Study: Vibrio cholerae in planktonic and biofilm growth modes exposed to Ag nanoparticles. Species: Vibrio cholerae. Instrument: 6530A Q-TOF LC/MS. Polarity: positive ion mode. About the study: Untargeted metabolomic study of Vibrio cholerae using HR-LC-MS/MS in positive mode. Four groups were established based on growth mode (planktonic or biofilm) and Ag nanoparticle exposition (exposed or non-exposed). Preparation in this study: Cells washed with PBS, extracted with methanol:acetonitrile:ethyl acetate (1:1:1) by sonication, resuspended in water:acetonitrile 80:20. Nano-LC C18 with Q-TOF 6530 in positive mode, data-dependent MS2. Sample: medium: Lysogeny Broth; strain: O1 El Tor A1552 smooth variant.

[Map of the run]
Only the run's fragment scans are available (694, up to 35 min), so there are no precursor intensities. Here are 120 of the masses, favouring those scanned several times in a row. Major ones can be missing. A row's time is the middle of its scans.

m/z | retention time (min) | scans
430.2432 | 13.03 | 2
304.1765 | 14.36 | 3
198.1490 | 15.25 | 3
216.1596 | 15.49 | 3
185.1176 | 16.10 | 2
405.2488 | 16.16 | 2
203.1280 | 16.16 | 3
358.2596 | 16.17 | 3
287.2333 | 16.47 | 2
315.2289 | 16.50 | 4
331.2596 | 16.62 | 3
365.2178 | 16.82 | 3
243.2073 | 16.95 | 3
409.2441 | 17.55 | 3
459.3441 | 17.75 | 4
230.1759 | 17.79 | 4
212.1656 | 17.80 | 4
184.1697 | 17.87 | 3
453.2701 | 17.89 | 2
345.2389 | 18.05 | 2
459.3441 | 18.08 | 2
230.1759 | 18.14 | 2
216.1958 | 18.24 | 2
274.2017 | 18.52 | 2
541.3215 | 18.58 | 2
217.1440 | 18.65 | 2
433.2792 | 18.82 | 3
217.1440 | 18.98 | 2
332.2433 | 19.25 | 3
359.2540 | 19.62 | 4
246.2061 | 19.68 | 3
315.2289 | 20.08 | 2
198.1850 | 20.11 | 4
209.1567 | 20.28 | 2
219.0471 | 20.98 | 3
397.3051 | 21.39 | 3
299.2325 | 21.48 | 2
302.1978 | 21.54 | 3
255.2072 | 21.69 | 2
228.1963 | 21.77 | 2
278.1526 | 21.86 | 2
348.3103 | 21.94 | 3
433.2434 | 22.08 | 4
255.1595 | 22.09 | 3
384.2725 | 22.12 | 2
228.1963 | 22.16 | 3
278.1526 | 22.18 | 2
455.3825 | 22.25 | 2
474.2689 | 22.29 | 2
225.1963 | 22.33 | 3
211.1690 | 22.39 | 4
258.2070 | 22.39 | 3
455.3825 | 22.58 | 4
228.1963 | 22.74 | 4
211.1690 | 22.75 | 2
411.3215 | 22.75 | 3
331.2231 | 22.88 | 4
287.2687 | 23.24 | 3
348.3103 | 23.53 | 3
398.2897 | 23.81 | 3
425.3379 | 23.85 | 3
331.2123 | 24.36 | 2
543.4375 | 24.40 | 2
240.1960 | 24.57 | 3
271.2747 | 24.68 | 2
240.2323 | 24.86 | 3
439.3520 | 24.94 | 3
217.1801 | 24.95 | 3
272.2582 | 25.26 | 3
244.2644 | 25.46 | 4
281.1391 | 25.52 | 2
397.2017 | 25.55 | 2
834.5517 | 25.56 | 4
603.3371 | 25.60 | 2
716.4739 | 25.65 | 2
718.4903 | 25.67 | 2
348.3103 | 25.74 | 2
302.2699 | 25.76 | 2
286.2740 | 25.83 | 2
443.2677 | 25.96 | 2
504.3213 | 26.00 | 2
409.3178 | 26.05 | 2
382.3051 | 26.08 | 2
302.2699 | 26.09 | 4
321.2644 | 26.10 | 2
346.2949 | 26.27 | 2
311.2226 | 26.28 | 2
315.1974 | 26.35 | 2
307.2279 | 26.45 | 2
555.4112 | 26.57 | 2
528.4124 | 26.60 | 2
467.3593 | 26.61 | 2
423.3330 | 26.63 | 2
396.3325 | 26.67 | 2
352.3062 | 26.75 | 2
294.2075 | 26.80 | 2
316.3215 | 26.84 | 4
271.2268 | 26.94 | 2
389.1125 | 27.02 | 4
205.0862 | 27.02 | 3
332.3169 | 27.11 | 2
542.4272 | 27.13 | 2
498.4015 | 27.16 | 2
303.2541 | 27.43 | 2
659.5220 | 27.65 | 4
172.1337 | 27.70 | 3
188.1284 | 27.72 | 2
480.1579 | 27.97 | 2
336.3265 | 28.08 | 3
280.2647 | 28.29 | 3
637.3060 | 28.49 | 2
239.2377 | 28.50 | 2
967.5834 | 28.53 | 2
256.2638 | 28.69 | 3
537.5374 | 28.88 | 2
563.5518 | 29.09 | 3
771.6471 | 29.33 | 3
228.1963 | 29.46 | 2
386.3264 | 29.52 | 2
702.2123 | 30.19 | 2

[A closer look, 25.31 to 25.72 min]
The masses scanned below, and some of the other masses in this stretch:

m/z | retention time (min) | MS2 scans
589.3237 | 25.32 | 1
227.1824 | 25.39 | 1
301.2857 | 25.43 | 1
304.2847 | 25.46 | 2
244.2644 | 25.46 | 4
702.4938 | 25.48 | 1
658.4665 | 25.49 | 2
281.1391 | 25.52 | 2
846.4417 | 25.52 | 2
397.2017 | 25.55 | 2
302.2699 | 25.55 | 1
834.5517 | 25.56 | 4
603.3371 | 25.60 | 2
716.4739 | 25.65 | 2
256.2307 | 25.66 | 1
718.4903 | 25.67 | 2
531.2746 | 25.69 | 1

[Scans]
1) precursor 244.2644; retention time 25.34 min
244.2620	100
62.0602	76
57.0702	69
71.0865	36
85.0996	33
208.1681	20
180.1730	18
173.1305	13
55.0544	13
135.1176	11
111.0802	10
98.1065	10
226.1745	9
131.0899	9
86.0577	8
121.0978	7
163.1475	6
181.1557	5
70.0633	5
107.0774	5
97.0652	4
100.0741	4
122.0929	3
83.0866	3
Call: C15H34NO+; most likely C15H33NO as [M+H]+. No structure assigned. Estimated probability 0.93.
Ranked candidates for C15H33NO [M+H]+: 2-(tridecan-2-ylamino)ethanol, CCCCCCCCCCCC(C)NCCO: 0.15 | something else: 0.85
Peak formulas, by exact mass: 244.2620 precursor | 85.0996 C6H13+ | 83.0866 C6H11+ | 71.0865 C5H11+ | 70.0633 C4H8N+ | 62.0602 C2H8NO+ | 57.0702 C4H9+ | 55.0544 C4H7+

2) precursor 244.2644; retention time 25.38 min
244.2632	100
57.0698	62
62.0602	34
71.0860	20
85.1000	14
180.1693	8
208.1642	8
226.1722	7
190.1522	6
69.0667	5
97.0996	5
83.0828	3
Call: C15H34NO+; most likely C15H33NO as [M+H]+. No structure assigned. Estimated probability 0.96.
Ranked candidates for C15H33NO [M+H]+: 2-(tridecan-2-ylamino)ethanol, CCCCCCCCCCCC(C)NCCO: 0.15 | something else: 0.85
Peak formulas, by exact mass: 244.2632 precursor | 97.0996 C7H13+ | 85.1000 C6H13+ | 71.0860 C5H11+ | 62.0602 C2H8NO+ | 57.0698 C4H9+

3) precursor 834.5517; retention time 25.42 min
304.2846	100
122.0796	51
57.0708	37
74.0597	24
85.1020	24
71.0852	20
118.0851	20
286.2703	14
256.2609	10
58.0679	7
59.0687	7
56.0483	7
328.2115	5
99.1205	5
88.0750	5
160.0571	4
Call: By mass alone: 122.0796 C4H12NO3+, 118.0851 C5H12NO2+, 85.1020 C6H13+, 74.0597 C3H8NO+, 71.0852 C5H11+, 57.0708 C4H9+, 56.0483 C3H6N+.

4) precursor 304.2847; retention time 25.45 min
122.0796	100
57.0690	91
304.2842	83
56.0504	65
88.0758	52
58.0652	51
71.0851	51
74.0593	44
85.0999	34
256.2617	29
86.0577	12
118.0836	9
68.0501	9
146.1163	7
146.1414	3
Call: C17H38NO3+; most likely C17H37NO3 as [M+H]+. No structure assigned. Estimated probability 0.83. Class: Organonitrogen compounds.
Ranked candidates for C17H37NO3 [M+H]+: N,N-bis(2-hydroxyethyl)tridecan-1-amine oxide, CCCCCCCCCCCCC[N+]([O-])(CCO)CCO: 0.49 | something else: 0.51
Peak formulas, by exact mass: 304.2842 precursor | 256.2617 C16H34NO+ | 146.1163 C7H16NO2+ | 122.0796 C4H12NO3+ | 88.0758 C4H10NO+ | 85.0999 C6H13+ | 74.0593 C3H8NO+ | 71.0851 C5H11+ | 68.0501 C4H6N+ | 58.0652 C3H8N+ | 57.0690 C4H9+ | 56.0504 C3H6N+

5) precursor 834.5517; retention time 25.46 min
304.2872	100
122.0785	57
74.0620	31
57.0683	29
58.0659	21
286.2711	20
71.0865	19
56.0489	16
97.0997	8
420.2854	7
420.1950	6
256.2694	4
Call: By mass alone: 97.0997 C7H13+, 71.0865 C5H11+, 58.0659 C3H8N+, 57.0683 C4H9+, 56.0489 C3H6N+.

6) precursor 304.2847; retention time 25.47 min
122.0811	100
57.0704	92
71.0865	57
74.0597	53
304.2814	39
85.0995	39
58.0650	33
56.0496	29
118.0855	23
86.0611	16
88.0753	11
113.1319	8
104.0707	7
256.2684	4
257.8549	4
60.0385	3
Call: [M+H]+ of C17H37NO3; a weak lead is N,N-bis(2-hydroxyethyl)tridecan-1-amine oxide, CCCCCCCCCCCCC[N+]([O-])(CCO)CCO or something close to it. Estimated probability 0.50.
Peak formulas, by exact mass: 304.2814 precursor | 122.0811 C4H12NO3+ | 118.0855 C5H12NO2+ | 113.1319 C8H17+ | 104.0707 C4H10NO2+ | 88.0753 C4H10NO+ | 86.0611 C4H8NO+ | 85.0995 C6H13+ | 74.0597 C3H8NO+ | 71.0865 C5H11+ | 58.0650 C3H8N+ | 57.0704 C4H9+ | 56.0496 C3H6N+

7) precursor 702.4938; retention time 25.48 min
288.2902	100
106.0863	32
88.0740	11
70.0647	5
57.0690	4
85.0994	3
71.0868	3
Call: By mass alone: 106.0863 C4H12NO2+, 88.0740 C4H10NO+, 70.0647 C4H8N+. Ranked ion formulas (unconfirmed): C41H68NO8+ 0.26; C39H69NNaO8+ 0.12.

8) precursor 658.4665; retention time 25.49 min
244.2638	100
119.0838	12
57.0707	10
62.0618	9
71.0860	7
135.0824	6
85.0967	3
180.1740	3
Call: By mass alone: 71.0860 C5H11+, 57.0707 C4H9+.

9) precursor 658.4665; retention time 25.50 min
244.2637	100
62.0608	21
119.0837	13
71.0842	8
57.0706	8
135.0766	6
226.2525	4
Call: By mass alone: 71.0842 C5H11+, 62.0608 C2H8NO+, 57.0706 C4H9+. Ranked ion formulas (unconfirmed): C37H65NNaO7+ 0.12.

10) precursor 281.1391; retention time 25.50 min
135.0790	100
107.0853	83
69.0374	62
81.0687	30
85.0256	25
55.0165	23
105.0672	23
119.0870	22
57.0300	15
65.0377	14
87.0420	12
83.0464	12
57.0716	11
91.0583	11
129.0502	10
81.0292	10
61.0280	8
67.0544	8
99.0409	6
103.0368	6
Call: Ion formula probably C15H21O5+. Another ion of the same compound would help confirm this. Estimated probability 0.68.
Peak formulas, by exact mass: 135.0790 C9H11O+ | 107.0853 C8H11+ | 103.0368 C4H7O3+ | 81.0687 C6H9+ | 67.0544 C5H7+ | 65.0377 C5H5+ | 61.0280 C2H5O2+ | 55.0165 C3H3O+

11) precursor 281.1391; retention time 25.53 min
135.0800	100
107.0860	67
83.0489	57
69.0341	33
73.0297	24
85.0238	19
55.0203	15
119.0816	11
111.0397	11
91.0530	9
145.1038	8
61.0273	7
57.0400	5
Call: The ion is C15H21O5+. Estimated probability 1.00.
Ranked candidates for C15H22O6 [M+H-H2O]+: Cc1ccc(C2OC(CO)C(O)C(C(O)CO)O2)cc1C: 0.27 | Cc1ccc(C2OCC(O)C(C(O)C(O)CO)O2)cc1C: 0.09 | Cc1ccc(C2OCC(O)C(C(O)C(O)CO)O2)c(C)c1: 0.07 | something else: 0.57
Peak formulas, by exact mass: 135.0800 C9H11O+ | 107.0860 C8H11+ | 91.0530 C7H7+ | 83.0489 C5H7O+ | 73.0297 C3H5O2+ | 69.0341 C4H5O+ | 61.0273 C2H5O2+

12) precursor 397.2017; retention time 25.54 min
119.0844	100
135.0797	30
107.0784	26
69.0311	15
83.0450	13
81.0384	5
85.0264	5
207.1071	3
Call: The ion is C24H29O5+. A better scan would help confirm this. Estimated probability 0.96.
Peak formulas, by exact mass: 135.0797 C9H11O+ | 119.0844 C9H11+ | 85.0264 C4H5O2+

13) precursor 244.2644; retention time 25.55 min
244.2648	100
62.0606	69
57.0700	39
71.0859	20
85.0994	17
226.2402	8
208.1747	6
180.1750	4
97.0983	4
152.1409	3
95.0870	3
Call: C15H34NO+; most likely C15H33NO as [M+H]+. No structure assigned. Estimated probability 0.98.
Ranked candidates for C15H33NO [M+H]+: 2-(tridecan-2-ylamino)ethanol, CCCCCCCCCCCC(C)NCCO: 0.15 | something else: 0.85
Peak formulas, by exact mass: 244.2648 precursor | 85.0994 C6H13+ | 71.0859 C5H11+ | 62.0606 C2H8NO+ | 57.0700 C4H9+

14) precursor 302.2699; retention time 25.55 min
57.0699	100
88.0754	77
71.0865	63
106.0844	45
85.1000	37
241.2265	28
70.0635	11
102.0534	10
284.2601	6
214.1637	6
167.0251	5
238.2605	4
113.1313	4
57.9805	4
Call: C17H36NO3+; most likely C17H35NO3 as [M+H]+. No structure assigned. Estimated probability 0.94.
Peak formulas, by exact mass: 113.1313 C8H17+ | 106.0844 C4H12NO2+ | 102.0534 C4H8NO2+ | 88.0754 C4H10NO+ | 85.1000 C6H13+ | 71.0865 C5H11+ | 70.0635 C4H8N+ | 57.0699 C4H9+

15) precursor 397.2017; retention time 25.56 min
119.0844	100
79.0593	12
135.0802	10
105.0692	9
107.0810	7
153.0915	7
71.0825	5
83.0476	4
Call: The ion is C24H29O5+. Estimated probability 0.96.
Ranked candidates for C24H30O6 [M+H-H2O]+: Dimethyldibenzylidene sorbitol, Cc1ccc(C2OC3COC(c4ccc(C)c(C)c4)OC3C(C(O)CO)O2)cc1C: 0.21 | Cc1ccc(C)c(C2OC3COC(c4cc(C)ccc4C)OC3C(C(O)CO)O2)c1: 0.07 | something else: 0.72
Peak formulas, by exact mass: 153.0915 C9H13O2+ | 135.0802 C9H11O+ | 119.0844 C9H11+ | 105.0692 C8H9+

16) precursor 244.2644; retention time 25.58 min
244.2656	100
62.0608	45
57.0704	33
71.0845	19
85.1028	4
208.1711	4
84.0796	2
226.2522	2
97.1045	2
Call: Ranked ion formulas (unconfirmed): C15H34NO+ 0.89. If right, neutral C15H33NO, [M+H]+. Assuming C15H34NO+: peaks explained: 226.2522 C15H32N+, 84.0796 C5H10N+, 71.0845 C5H11+, 62.0608 C2H8NO+, 57.0704 C4H9+.

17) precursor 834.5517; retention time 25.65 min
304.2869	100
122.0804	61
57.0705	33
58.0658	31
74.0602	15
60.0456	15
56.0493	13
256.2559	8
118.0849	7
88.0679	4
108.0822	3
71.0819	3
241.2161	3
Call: By mass alone: 122.0804 C4H12NO3+, 118.0849 C5H12NO2+, 74.0602 C3H8NO+, 60.0456 C2H6NO+, 58.0658 C3H8N+, 57.0705 C4H9+, 56.0493 C3H6N+.

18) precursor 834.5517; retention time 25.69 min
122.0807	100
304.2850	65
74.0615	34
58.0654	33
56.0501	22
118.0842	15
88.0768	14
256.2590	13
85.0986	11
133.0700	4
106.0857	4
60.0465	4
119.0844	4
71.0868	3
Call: By mass alone: 122.0807 C4H12NO3+, 118.0842 C5H12NO2+, 88.0768 C4H10NO+, 58.0654 C3H8N+, 56.0501 C3H6N+.

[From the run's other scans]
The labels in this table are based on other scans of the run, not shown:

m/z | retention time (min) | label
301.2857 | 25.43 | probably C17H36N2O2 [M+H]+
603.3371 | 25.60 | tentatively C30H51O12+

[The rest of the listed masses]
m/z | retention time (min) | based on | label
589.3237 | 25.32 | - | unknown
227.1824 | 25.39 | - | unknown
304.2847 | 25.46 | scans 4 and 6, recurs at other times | tentatively N,N-bis(2-hydroxyethyl)tridecan-1-amine oxide or an isomer, C17H37NO3 [M+H]+, usually a lab contaminant (perhaps background, or a peak's tail)
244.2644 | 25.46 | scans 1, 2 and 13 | probably C15H33NO [M+H]+
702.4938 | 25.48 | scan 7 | unknown
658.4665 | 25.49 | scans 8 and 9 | unknown
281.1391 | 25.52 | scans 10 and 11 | tentatively C15H21O5+
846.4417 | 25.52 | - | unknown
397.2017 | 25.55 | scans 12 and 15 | probably C24H29O5+
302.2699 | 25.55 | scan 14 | probably C17H35NO3 [M+H]+
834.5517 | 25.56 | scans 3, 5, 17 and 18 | unknown
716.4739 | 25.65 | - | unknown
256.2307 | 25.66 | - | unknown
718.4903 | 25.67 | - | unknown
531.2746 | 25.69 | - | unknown